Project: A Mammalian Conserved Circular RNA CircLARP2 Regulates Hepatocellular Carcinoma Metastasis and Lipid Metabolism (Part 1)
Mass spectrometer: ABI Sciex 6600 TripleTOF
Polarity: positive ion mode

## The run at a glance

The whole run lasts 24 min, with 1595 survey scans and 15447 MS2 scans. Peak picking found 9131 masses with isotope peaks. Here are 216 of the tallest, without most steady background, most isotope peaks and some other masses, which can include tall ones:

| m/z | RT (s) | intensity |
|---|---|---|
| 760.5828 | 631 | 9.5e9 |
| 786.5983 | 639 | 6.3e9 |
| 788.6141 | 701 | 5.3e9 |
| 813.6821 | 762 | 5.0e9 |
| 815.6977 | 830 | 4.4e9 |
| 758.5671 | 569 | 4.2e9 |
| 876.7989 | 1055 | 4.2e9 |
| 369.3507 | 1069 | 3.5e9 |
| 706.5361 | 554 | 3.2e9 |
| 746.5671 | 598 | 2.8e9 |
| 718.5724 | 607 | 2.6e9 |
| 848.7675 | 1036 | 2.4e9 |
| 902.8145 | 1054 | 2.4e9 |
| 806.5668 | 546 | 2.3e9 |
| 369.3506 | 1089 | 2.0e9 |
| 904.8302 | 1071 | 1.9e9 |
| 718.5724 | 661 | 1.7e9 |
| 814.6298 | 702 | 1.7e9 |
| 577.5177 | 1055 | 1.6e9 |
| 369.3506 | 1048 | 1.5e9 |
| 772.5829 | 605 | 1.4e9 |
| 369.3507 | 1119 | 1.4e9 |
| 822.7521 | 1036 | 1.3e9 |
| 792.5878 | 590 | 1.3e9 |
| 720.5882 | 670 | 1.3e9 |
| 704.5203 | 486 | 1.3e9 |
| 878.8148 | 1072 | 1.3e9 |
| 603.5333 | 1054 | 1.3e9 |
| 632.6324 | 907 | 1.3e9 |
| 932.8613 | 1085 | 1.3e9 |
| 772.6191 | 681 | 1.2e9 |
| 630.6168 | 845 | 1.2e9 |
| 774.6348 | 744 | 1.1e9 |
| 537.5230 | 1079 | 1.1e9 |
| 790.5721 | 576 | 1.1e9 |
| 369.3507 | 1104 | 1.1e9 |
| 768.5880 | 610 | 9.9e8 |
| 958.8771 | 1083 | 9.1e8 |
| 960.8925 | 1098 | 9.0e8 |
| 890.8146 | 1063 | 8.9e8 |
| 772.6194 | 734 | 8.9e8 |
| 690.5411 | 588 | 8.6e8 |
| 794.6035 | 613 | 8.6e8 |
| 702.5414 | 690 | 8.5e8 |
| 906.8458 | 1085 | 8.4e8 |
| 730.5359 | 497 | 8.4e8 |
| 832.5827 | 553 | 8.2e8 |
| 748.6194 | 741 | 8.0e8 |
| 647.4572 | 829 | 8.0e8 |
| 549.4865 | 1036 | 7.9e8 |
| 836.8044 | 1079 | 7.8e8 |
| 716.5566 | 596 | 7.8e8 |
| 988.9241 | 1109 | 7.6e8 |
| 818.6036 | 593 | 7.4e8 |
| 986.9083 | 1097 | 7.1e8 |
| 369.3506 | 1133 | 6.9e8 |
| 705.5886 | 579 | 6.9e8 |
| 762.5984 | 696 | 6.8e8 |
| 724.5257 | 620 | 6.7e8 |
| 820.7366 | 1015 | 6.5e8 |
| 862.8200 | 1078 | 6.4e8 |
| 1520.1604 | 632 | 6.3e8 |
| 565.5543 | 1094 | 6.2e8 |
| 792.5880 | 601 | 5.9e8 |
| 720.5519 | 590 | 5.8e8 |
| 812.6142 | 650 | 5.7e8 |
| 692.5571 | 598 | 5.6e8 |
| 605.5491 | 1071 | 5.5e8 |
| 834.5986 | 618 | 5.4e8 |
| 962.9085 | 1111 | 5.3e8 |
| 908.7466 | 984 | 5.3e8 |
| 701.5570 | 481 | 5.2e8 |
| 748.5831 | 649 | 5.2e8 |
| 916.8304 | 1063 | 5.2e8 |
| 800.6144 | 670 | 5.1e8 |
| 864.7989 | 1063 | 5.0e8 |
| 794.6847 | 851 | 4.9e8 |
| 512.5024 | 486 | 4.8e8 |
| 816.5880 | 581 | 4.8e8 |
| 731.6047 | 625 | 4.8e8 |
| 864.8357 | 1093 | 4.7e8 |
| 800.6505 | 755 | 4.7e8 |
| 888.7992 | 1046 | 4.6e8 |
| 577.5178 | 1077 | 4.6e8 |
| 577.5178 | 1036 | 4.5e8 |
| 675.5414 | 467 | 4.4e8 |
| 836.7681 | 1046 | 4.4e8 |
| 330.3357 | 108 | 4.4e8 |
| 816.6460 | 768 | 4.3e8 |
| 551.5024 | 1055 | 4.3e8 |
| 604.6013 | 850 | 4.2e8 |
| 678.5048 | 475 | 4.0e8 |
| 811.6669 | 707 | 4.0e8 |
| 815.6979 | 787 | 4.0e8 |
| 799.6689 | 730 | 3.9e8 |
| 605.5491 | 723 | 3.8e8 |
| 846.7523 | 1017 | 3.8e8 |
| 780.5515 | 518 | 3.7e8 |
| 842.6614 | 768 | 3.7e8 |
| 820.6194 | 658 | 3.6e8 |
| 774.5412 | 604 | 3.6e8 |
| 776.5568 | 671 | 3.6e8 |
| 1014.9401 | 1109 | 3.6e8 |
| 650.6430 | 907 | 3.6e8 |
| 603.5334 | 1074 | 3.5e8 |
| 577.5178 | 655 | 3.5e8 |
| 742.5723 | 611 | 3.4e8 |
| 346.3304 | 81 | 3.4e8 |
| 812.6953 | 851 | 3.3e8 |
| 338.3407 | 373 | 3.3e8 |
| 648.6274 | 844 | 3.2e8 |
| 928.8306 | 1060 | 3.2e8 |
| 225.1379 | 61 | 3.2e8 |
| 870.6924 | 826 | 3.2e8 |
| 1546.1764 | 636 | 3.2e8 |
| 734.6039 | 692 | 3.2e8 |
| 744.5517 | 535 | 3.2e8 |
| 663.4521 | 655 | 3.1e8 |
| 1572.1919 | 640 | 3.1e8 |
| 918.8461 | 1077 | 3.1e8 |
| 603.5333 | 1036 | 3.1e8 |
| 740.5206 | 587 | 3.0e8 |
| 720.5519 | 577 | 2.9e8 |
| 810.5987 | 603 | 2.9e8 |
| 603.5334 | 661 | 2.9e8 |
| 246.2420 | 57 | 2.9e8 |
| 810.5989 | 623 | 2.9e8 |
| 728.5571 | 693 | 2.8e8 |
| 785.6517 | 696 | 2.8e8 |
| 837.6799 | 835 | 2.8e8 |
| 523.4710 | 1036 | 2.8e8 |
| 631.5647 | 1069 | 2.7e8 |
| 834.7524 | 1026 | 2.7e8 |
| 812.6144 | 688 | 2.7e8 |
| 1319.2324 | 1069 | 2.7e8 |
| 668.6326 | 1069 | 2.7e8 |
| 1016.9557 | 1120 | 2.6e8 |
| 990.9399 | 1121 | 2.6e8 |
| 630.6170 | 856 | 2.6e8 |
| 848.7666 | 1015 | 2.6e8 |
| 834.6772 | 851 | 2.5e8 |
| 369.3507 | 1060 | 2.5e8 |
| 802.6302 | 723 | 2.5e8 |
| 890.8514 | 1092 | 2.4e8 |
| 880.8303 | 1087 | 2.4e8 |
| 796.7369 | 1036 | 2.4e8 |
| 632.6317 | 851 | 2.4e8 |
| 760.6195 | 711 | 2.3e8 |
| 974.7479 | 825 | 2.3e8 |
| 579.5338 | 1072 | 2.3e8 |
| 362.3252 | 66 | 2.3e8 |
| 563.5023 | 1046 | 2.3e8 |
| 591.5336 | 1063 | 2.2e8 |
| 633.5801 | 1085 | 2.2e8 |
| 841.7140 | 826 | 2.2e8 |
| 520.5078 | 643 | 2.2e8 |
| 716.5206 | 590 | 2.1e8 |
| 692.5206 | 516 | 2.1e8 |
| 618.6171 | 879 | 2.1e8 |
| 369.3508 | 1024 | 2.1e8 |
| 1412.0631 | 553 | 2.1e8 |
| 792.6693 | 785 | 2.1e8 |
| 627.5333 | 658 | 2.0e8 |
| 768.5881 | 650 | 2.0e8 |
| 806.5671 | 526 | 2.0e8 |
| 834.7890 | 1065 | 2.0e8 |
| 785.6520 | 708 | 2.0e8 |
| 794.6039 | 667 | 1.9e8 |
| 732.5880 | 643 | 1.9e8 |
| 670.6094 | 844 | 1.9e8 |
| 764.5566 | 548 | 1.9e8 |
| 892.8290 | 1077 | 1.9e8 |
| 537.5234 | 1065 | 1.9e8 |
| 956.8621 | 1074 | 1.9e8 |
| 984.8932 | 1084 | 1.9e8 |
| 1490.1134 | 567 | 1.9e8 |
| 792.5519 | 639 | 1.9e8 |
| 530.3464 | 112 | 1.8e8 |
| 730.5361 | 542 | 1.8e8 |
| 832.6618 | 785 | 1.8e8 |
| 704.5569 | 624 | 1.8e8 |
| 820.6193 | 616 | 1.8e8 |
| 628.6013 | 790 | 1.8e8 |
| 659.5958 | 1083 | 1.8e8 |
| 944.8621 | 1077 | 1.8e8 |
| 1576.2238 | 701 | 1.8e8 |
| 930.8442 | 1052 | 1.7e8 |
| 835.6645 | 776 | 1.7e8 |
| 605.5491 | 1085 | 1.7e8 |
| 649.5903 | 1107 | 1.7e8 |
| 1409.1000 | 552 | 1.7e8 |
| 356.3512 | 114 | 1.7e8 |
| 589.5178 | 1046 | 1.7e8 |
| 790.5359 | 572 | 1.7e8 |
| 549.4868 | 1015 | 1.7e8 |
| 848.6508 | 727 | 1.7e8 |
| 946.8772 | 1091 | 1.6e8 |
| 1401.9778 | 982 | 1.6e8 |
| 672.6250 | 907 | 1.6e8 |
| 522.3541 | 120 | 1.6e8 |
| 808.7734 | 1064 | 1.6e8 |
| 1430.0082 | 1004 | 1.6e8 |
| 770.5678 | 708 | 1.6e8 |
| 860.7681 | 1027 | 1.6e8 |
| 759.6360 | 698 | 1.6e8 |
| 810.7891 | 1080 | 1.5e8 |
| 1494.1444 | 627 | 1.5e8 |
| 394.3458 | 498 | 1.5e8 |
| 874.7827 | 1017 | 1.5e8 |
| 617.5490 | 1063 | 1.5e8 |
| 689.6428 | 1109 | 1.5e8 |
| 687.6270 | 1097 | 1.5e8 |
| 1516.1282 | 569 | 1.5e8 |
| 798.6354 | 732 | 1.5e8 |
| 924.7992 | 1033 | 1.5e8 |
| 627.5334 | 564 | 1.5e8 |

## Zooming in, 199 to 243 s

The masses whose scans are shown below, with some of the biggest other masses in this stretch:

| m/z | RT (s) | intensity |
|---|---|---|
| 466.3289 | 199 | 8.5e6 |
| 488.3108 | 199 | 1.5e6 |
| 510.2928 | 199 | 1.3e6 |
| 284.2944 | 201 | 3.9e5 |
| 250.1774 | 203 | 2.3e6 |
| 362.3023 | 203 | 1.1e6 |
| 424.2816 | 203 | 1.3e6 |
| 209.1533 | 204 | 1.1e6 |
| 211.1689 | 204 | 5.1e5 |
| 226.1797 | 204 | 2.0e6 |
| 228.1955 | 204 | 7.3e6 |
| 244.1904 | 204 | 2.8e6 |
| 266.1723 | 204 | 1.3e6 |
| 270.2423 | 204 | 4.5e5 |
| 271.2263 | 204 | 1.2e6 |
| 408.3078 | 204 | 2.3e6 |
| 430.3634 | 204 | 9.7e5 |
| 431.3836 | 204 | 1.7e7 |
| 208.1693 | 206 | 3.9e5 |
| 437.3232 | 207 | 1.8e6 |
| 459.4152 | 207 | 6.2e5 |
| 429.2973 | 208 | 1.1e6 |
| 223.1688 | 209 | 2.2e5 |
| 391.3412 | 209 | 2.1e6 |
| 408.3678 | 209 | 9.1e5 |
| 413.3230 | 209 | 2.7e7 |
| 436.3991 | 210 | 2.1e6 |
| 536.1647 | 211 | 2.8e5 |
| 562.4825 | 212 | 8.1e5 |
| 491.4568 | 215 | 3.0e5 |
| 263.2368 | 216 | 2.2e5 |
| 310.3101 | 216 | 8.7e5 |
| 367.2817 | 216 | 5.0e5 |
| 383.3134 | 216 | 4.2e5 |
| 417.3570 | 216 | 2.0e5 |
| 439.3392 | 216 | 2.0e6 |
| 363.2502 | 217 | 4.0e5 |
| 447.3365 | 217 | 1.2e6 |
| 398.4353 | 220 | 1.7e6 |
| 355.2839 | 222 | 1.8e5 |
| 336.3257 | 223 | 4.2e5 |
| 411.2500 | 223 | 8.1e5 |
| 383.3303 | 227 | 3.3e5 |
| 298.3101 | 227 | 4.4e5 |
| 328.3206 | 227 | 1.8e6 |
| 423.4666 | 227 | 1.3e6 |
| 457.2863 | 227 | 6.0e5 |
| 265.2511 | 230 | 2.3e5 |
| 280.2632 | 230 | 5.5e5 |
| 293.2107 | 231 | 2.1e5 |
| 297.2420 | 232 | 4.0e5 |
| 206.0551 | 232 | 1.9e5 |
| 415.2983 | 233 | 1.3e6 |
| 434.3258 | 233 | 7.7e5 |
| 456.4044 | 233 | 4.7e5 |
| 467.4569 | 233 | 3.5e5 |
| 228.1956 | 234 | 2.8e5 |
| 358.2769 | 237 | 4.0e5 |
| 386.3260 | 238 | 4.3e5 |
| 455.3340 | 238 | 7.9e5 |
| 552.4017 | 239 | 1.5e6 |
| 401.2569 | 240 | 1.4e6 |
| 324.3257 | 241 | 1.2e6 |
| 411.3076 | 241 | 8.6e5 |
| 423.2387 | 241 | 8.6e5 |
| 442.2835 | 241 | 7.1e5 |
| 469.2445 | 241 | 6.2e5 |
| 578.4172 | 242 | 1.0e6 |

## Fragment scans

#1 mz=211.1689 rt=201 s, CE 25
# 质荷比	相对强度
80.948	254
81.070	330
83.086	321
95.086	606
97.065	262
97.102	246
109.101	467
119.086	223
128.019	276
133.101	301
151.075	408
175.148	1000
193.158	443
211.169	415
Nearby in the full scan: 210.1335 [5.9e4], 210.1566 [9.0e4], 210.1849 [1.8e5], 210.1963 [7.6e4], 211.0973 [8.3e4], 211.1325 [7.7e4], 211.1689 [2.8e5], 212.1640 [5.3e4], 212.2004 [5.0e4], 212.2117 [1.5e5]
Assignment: Ion formula C13H23O2+; adduct and structure open. Estimated probability 1.00.
Assigned peaks: 211.169 precursor; 193.158 C13H21O+; 175.148 C13H19+; 133.101 C10H13+; 109.101 C8H13+; 97.102 C7H13+; 97.065 C6H9O+; 95.086 C7H11+; 83.086 C6H11+; 81.070 C6H9+

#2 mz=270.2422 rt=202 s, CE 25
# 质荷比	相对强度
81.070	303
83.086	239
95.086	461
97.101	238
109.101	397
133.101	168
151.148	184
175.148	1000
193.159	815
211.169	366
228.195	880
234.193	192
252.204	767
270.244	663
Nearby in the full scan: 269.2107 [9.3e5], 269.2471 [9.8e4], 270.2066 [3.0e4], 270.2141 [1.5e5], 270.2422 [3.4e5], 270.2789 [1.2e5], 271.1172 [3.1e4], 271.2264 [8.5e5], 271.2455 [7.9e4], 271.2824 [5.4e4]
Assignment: Ion formula C16H32NO2+; adduct and structure open. Estimated probability 0.99.
Assigned peaks: 270.244 precursor; 228.195 C13H26NO2+; 211.169 C13H23O2+; 193.159 C13H21O+; 175.148 C13H19+; 151.148 C11H19+; 133.101 C10H13+; 109.101 C8H13+; 97.101 C7H13+; 95.086 C7H11+; 83.086 C6H11+; 81.070 C6H9+

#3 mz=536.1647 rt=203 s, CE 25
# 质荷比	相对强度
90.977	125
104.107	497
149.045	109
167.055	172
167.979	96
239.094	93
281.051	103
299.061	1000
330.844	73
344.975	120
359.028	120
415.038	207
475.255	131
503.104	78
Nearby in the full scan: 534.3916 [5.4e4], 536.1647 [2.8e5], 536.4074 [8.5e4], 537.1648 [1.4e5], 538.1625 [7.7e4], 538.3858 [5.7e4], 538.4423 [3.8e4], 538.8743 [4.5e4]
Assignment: By mass alone: 149.045 C5H9O5+, 104.107 C5H14NO+.

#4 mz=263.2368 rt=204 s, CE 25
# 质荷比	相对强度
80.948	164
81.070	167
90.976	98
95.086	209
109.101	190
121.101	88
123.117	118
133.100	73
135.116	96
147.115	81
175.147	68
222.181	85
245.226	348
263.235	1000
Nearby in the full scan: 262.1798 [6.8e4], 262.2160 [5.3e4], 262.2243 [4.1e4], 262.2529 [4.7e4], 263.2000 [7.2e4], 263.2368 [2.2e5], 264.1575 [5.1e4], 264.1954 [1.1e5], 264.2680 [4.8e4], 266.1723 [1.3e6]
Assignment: By mass alone: 123.117 C9H15+, 121.101 C9H13+, 109.101 C8H13+, 95.086 C7H11+, 81.070 C6H9+.

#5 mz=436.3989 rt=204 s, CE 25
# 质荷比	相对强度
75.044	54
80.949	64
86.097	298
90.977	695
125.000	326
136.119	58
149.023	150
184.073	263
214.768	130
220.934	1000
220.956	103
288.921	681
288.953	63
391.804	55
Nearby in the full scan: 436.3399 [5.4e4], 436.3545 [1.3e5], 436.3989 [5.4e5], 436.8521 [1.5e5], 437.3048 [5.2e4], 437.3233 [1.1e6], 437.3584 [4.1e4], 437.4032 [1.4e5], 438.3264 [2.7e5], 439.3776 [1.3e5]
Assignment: Tentative composition C24H54NO5+. This spectrum alone may not be enough to confirm it.

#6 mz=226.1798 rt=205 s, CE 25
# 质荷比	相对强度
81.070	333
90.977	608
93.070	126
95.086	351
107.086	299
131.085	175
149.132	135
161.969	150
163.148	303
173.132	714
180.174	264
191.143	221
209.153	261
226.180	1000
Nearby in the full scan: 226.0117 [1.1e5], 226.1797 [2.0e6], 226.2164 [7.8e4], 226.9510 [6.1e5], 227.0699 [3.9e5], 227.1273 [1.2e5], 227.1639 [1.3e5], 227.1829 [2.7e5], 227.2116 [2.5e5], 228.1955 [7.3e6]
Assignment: Ion formula C13H24NO2+; adduct and structure open. Estimated probability 1.00.
Assigned peaks: 226.180 precursor; 209.153 C13H21O2+; 191.143 C13H19O+; 180.174 C12H22N+; 173.132 C13H17+; 163.148 C12H19+; 149.132 C11H17+; 131.085 C10H11+; 107.086 C8H11+; 95.086 C7H11+; 93.070 C7H9+; 81.070 C6H9+

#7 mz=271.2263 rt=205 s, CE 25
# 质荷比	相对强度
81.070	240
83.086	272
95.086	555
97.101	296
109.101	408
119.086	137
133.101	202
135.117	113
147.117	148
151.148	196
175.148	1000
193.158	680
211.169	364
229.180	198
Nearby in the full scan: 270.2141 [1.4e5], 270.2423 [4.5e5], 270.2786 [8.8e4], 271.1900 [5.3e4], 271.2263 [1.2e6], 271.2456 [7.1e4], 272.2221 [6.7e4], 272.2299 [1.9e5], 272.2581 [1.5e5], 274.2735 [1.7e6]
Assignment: Ion formula C16H31O3+; adduct and structure open. Estimated probability 0.92.
Assigned peaks: 229.180 C13H25O3+; 211.169 C13H23O2+; 193.158 C13H21O+; 175.148 C13H19+; 151.148 C11H19+; 147.117 C11H15+; 135.117 C10H15+; 133.101 C10H13+; 119.086 C9H11+; 109.101 C8H13+; 97.101 C7H13+; 95.086 C7H11+; 83.086 C6H11+; 81.070 C6H9+

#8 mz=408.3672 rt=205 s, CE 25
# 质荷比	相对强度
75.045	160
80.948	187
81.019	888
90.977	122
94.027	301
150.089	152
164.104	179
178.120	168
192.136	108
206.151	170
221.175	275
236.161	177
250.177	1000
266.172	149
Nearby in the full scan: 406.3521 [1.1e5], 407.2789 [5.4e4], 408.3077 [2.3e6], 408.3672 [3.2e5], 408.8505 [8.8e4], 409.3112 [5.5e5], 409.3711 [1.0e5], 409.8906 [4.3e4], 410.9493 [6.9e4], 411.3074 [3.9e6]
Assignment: Likely formula C22H46O5 ([M+NH4]+, ion C22H50NO5+). Estimated probability 0.74. The spectrum may be mixed.
Assigned peaks: 221.175 C11H25O4+; 75.045 C3H7O2+
Candidates for C22H46O5 [M+NH4]+, with the chance of each: 2-[2-[2-(2-tetradecoxyethoxy)ethoxy]ethoxy]ethanol, CCCCCCCCCCCCCCOCCOCCOCCOCCO, p=0.41; none of these, p=0.59

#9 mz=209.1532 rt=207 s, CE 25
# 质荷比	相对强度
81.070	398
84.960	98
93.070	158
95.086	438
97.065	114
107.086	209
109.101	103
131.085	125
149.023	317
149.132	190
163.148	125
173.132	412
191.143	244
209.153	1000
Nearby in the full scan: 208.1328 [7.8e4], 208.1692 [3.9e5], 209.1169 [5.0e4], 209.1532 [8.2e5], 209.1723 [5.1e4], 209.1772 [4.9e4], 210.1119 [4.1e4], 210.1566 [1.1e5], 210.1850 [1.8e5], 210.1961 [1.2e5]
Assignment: Appears at about the same time as scan 6, and together they fit one molecule, C13H23NO2, as [M+H]+ there and [M+H-NH3]+ here. That would make the ion C13H21O2+.
Assigned peaks: 209.153 precursor; 191.143 C13H19O+; 173.132 C13H17+; 163.148 C12H19+; 149.132 C11H17+; 131.085 C10H11+; 109.101 C8H13+; 107.086 C8H11+; 97.065 C6H9O+; 95.086 C7H11+; 93.070 C7H9+; 81.070 C6H9+

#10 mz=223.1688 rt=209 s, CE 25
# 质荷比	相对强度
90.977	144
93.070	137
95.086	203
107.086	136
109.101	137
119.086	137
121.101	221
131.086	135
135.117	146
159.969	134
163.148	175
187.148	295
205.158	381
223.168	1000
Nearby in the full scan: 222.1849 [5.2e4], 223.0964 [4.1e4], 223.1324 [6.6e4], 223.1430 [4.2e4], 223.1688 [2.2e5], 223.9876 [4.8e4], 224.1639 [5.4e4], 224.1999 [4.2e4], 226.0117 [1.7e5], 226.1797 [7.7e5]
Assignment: Neutral losses: H2O to 205.158, 2 H2O to 187.148, C2H4O2 to 163.148. Ranked ion formulas (unconfirmed): C14H23O2+ 0.90. If C14H23O2+: assigned ions: 205.158 C14H21O+, 187.148 C14H19+, 163.148 C12H19+, 135.117 C10H15+, 121.101 C9H13+, 119.086 C9H11+, 109.101 C8H13+, 107.086 C8H11+, 95.086 C7H11+, 93.070 C7H9+.

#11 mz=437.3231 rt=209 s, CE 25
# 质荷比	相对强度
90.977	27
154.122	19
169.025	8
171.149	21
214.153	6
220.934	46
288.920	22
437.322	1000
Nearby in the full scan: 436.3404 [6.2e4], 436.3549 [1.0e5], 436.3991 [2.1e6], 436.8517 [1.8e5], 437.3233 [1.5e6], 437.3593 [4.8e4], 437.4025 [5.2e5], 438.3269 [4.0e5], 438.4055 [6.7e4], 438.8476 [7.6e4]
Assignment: By mass alone: 171.149 C9H19N2O+, 154.122 C9H16NO+.

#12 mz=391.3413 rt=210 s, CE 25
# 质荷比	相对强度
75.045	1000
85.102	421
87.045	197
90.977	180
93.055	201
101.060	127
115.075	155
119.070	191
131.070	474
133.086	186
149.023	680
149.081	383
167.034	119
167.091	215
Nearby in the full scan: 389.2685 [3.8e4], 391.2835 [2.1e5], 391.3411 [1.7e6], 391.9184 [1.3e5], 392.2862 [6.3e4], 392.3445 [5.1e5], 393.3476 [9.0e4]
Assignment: Elutes with scan 8, and the two masses fit one molecule, C22H46O5, as [M+NH4]+ there and [M+H]+ here. So this ion is probably C22H47O5+.
Assigned peaks: 167.091 C6H15O5+; 149.081 C6H13O4+; 131.070 C6H11O3+; 119.070 C5H11O3+; 115.075 C6H11O2+; 101.060 C5H9O2+; 93.055 C3H9O3+; 87.045 C4H7O2+; 85.102 C6H13+; 75.045 C3H7O2+
Candidates for C22H46O5 [M+H]+, with the chance of each: CC(C)CCCC(C)CCCC(C)CCCOCC(O)COCC(O)CO, p=0.24; 3-(3-hexadecoxy-2-hydroxypropoxy)propane-1,2-diol, CCCCCCCCCCCCCCCCOCC(O)COCC(O)CO, p=0.21; 3-(2-hexadecoxy-3-hydroxypropoxy)propane-1,2-diol, CCCCCCCCCCCCCCCCOC(CO)COCC(O)CO, p=0.04; none of these, p=0.51

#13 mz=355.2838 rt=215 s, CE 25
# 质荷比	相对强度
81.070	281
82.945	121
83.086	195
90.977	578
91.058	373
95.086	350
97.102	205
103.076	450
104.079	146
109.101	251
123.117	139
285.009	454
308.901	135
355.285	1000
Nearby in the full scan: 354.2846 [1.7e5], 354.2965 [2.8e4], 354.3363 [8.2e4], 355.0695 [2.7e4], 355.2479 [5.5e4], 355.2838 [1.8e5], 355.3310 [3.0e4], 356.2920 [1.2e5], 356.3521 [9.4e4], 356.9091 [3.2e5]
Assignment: Tentative composition C21H39O4+. This spectrum alone may not be enough to confirm it. Estimated probability 0.77.
Assigned peaks: 355.285 precursor; 123.117 C9H15+; 109.101 C8H13+; 103.076 C5H11O2+; 97.102 C7H13+; 95.086 C7H11+; 83.086 C6H11+; 81.070 C6H9+

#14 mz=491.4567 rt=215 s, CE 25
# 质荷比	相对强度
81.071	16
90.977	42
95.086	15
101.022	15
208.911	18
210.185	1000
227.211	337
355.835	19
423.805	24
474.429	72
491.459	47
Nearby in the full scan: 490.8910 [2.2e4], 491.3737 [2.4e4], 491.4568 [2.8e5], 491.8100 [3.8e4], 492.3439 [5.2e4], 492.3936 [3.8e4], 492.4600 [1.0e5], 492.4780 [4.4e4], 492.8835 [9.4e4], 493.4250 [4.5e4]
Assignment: Likely formula C31H58N2O2 ([M+H]+, ion C31H59N2O2+). Estimated probability 0.75.
Assigned peaks: 491.459 precursor; 474.429 C31H56NO2+; 227.211 C13H27N2O+; 210.185 C13H24NO+

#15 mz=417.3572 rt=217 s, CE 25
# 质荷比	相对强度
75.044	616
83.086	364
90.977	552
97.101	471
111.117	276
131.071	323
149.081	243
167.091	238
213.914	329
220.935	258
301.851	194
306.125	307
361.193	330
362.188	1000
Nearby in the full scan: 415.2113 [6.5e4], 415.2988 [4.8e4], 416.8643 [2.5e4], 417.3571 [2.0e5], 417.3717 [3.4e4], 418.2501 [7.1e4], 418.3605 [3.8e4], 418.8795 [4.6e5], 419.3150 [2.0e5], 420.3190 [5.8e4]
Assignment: By mass alone: 149.081 C6H13O4+, 131.071 C6H11O3+, 111.117 C8H15+, 97.101 C7H13+, 83.086 C6H11+, 75.044 C3H7O2+.

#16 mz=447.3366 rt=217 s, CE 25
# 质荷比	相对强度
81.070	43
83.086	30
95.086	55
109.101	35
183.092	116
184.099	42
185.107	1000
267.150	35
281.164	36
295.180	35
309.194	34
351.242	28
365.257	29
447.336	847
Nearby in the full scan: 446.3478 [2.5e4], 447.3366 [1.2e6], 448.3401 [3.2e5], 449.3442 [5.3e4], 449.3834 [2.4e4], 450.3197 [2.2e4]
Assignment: Likely formula C30H42N2O ([M+H]+, ion C30H43N2O+). Estimated probability 0.94.
Assigned peaks: 447.336 precursor; 185.107 C12H13N2+; 183.092 C12H11N2+; 95.086 C7H11+; 81.070 C6H9+

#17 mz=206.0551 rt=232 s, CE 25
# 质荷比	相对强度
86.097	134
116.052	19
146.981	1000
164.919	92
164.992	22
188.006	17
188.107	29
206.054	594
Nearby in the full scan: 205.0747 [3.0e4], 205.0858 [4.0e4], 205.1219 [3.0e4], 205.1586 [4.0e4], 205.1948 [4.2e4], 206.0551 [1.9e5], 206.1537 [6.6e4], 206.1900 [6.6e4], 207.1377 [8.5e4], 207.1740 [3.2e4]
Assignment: [M+Na]+ of C5H14NO4P; probably Phosphocholine, C[N+](C)(C)CCOP(=O)([O-])O or a near isomer. Estimated probability 0.77.
Assigned peaks: 206.054 precursor; 146.981 C2H5NaO4P+; 86.097 C5H12N+
Candidates for C5H14NO4P [M+Na]+, with the chance of each: Phosphocholine, C[N+](C)(C)CCOP(=O)([O-])O, p=0.44; none of these, p=0.56

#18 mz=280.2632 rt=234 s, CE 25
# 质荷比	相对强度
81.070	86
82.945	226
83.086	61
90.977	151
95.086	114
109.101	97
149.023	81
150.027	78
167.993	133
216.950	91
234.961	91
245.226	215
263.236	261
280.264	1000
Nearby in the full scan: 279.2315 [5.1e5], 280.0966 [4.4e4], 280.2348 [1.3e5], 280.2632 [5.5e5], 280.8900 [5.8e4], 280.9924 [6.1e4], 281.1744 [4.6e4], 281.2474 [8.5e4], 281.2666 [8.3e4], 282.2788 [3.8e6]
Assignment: Tentatively the lipid FA 18:2 amide (C18H33NO, [M+H]+). Estimated probability 0.58.
Assigned peaks: 280.264 precursor; 263.236 C18H31O+; 245.226 C18H29+; 109.101 C8H13+; 95.086 C7H11+; 83.086 C6H11+; 81.070 C6H9+

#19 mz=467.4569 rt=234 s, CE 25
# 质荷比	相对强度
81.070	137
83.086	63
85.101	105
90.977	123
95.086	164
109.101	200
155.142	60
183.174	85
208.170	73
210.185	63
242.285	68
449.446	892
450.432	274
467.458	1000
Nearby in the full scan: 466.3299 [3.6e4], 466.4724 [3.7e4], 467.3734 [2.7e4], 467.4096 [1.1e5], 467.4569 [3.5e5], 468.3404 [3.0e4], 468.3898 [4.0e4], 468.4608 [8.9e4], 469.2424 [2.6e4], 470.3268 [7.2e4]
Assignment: Ion formula C29H59N2O2+; adduct and structure open. Estimated probability 0.95.
Assigned peaks: 467.458 precursor; 450.432 C29H56NO2+; 449.446 C29H57N2O+; 242.285 C16H36N+; 210.185 C13H24NO+; 208.170 C13H22NO+; 183.174 C12H23O+; 155.142 C10H19O+; 109.101 C8H13+; 95.086 C7H11+; 85.101 C6H13+; 83.086 C6H11+; 81.070 C6H9+

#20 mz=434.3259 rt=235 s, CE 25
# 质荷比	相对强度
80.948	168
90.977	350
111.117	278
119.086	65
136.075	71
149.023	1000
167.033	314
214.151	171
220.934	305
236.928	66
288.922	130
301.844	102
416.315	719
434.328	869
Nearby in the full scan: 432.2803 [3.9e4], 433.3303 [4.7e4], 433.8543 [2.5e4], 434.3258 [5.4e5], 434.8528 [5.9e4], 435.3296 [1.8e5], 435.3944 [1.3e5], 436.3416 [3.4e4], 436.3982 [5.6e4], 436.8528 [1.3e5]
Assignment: Ion formula C26H44NO4+; adduct and structure open. Estimated probability 0.90.
Assigned peaks: 434.328 precursor; 416.315 C26H42NO3+; 167.033 C8H7O4+; 149.023 C8H5O3+; 136.075 C8H10NO+; 119.086 C9H11+; 111.117 C8H15+

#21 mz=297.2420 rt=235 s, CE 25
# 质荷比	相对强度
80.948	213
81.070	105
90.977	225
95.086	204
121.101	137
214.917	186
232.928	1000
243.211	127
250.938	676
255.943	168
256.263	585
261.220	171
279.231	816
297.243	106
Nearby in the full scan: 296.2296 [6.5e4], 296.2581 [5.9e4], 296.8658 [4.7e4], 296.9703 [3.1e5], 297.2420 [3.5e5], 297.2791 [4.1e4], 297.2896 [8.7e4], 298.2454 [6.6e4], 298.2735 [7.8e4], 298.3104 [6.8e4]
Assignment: Ion formula C18H33O3+; adduct and structure open. Some main peaks are unassigned, so the spectrum may be mixed. The spectrum may be mixed.

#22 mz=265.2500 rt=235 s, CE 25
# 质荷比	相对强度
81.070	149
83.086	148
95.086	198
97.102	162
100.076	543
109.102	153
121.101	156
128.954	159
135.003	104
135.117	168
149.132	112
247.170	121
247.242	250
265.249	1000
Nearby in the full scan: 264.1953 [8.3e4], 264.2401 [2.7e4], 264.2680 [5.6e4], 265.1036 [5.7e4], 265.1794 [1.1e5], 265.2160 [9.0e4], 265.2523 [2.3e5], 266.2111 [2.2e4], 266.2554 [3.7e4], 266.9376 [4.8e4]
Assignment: No annotation. The spectrum may be mixed.

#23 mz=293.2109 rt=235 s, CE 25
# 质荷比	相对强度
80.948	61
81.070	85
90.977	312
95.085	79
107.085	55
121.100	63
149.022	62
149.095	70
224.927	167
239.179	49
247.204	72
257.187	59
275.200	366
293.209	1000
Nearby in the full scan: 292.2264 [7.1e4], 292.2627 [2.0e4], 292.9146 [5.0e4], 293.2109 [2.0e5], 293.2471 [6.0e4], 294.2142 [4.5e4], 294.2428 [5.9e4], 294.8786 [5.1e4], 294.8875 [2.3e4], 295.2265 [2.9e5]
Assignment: Neutral losses: 3 H2O to 239.179. By mass alone: 95.085 C7H11+, 81.070 C6H9+.

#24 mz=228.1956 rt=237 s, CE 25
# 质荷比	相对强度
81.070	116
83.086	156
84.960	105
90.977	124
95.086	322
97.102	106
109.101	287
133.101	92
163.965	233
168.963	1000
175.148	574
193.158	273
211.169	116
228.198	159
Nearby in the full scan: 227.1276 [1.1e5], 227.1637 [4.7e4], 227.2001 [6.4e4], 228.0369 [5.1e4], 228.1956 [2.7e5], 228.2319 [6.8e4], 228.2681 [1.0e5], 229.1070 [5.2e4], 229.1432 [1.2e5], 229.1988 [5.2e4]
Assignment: Ion formula C13H26NO2+; adduct and structure open. Estimated probability 0.95. The spectrum may be mixed.
Assigned peaks: 228.198 precursor; 211.169 C13H23O2+; 193.158 C13H21O+; 175.148 C13H19+; 133.101 C10H13+; 109.101 C8H13+; 97.102 C7H13+; 95.086 C7H11+; 83.086 C6H11+; 81.070 C6H9+

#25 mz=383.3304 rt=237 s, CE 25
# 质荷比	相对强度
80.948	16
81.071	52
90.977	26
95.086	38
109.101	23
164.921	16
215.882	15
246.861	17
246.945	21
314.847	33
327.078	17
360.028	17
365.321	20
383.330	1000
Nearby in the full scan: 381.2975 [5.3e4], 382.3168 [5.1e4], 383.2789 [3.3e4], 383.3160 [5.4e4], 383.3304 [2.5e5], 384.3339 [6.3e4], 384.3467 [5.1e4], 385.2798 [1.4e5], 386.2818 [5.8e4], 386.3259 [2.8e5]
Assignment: Tentative composition C27H43O+. This scan alone may not settle the call.

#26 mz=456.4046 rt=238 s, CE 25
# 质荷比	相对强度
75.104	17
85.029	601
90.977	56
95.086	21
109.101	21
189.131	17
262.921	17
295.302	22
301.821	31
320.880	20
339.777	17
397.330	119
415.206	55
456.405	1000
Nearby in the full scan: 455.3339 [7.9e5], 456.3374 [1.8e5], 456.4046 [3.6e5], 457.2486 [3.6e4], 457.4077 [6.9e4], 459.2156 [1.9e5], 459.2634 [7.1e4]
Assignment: Ion formula C27H54NO4+; adduct and structure open. Estimated probability 0.93.
Assigned peaks: 456.405 precursor; 85.029 C4H5O2+

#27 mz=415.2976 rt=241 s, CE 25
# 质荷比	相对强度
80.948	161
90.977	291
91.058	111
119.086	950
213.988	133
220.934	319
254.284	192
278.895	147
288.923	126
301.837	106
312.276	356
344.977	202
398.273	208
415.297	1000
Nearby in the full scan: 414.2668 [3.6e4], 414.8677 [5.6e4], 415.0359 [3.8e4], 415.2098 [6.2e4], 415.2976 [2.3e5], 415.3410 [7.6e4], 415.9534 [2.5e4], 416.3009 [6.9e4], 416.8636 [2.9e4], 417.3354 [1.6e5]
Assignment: Likely formula C22H42N2O3S ([M+H]+, ion C22H43N2O3S+). Estimated probability 0.85. The spectrum may be mixed.
Assigned peaks: 415.297 precursor; 398.273 C22H40NO3S+; 254.284 C17H36N+; 119.086 C9H11+; 91.058 C4H11S+
Candidates for C22H42N2O3S [M+H]+, with the chance of each: CCCCCCCCCCCCCCCCC1NC(C(=O)NCC(=O)O)CS1 (in silico), p=0.21; none of these, p=0.79

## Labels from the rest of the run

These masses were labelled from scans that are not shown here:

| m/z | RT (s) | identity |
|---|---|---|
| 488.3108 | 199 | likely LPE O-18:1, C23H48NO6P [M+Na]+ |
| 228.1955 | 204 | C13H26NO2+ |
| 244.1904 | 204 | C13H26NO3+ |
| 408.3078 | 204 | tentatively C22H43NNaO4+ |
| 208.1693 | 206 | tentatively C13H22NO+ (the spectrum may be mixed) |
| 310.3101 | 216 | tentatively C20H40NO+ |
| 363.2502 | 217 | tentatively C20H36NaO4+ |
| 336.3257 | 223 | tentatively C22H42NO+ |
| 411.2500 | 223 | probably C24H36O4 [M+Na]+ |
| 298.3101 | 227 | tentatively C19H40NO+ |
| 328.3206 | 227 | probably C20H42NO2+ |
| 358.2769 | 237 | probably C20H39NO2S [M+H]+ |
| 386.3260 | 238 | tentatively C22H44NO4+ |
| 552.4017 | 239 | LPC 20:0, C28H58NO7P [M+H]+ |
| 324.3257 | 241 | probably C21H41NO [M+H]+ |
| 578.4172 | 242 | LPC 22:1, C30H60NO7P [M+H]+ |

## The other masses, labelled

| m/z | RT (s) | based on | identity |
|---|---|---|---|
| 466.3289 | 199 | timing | probably [M+H]+ of the molecule that gives 488.3108 (likely LPE O-18:1) |
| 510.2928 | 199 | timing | probably [M+2Na-H]+ of the molecule that gives 488.3108 (likely LPE O-18:1) |
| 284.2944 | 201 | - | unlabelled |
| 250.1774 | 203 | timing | probably [M+Na]+ of the molecule that gives 228.1955 (C13H25NO2) |
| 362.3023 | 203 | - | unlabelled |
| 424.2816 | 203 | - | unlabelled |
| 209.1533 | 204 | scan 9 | C13H21O2+ |
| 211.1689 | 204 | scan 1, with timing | C13H23O2+, probably an in-source fragment of the molecule that gives 271.2263 (C16H31O3+) |
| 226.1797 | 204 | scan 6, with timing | probably [M+H-H2O]+ of the molecule that gives 244.1904 (C13H25NO3) |
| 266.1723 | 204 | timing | probably [M+Na]+ of the molecule that gives 244.1904 (C13H25NO3) |
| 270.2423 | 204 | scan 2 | C16H32NO2+ |
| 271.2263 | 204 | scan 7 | C16H31O3+ |
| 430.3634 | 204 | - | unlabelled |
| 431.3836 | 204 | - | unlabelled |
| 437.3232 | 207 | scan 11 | unlabelled |
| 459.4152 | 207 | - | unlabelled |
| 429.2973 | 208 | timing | probably [M+K]+ of the molecule that gives 391.3412 (C22H46O5) |
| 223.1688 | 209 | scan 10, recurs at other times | unlabelled (perhaps background, or a peak's tail) |
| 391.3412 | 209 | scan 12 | probably C22H46O5 [M+H]+ |
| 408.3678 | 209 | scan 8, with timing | probably [M+NH4]+ of the molecule that gives 391.3412 (C22H46O5) |
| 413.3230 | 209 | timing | probably [M+Na]+ of the molecule that gives 391.3412 (C22H46O5) |
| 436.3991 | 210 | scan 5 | tentatively C24H54NO5+ |
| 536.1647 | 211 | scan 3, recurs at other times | unlabelled (perhaps background, or a peak's tail) |
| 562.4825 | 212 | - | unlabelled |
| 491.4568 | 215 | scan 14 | probably C31H58N2O2 [M+H]+ |
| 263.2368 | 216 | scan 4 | unlabelled |
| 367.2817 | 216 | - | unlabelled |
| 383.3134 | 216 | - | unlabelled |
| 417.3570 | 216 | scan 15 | unlabelled |
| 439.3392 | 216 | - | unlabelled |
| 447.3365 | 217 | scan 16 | probably C30H42N2O [M+H]+ |
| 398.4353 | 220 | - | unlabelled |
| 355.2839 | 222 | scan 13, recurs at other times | tentatively C21H39O4+ (perhaps background, or a peak's tail) |
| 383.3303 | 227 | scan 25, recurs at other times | tentatively C27H43O+ (perhaps background, or a peak's tail) |
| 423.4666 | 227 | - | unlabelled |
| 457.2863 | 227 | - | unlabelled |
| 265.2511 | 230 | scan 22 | unlabelled |
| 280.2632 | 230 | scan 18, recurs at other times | tentatively FA 18:2 amide, C18H33NO [M+H]+ (perhaps background, or a peak's tail) |
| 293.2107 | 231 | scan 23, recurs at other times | unlabelled (perhaps background, or a peak's tail) |
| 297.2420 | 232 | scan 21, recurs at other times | probably C18H33O3+ (the spectrum may be mixed) (perhaps background, or a peak's tail) |
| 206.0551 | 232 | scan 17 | likely Phosphocholine or an isomer, C5H14NO4P [M+Na]+ |
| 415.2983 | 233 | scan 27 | probably C22H42N2O3S [M+H]+ (the spectrum may be mixed) |
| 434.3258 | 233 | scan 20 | C26H44NO4+ |
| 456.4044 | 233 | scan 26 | C27H54NO4+ |
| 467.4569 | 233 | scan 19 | C29H59N2O2+ |
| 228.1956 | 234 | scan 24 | C13H26NO2+ (the spectrum may be mixed) |
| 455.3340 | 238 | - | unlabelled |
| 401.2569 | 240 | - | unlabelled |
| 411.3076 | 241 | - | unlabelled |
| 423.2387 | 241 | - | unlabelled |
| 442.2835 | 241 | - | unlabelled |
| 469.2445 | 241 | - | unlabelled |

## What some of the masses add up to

- At 199 s, 3 masses probably come from one molecule, likely LPE O-18:1 (C23H48NO6P): 488.3108 [M+Na]+, 466.3289 [M+H]+ and 510.2928 [M+2Na-H]+.
- At 204 s, 2 masses probably come from one molecule, C13H25NO2: 228.1955 [M+H]+ and 250.1774 [M+Na]+.
- At 204 s, 3 masses probably come from one molecule, C13H25NO3: 244.1904 [M+H]+, 266.1723 [M+Na]+ and 226.1797 [M+H-H2O]+.
- At 209 s, 4 masses probably come from one molecule, C22H46O5: 391.3412 [M+H]+, 413.3230 [M+Na]+, 408.3678 [M+NH4]+ and 429.2973 [M+K]+.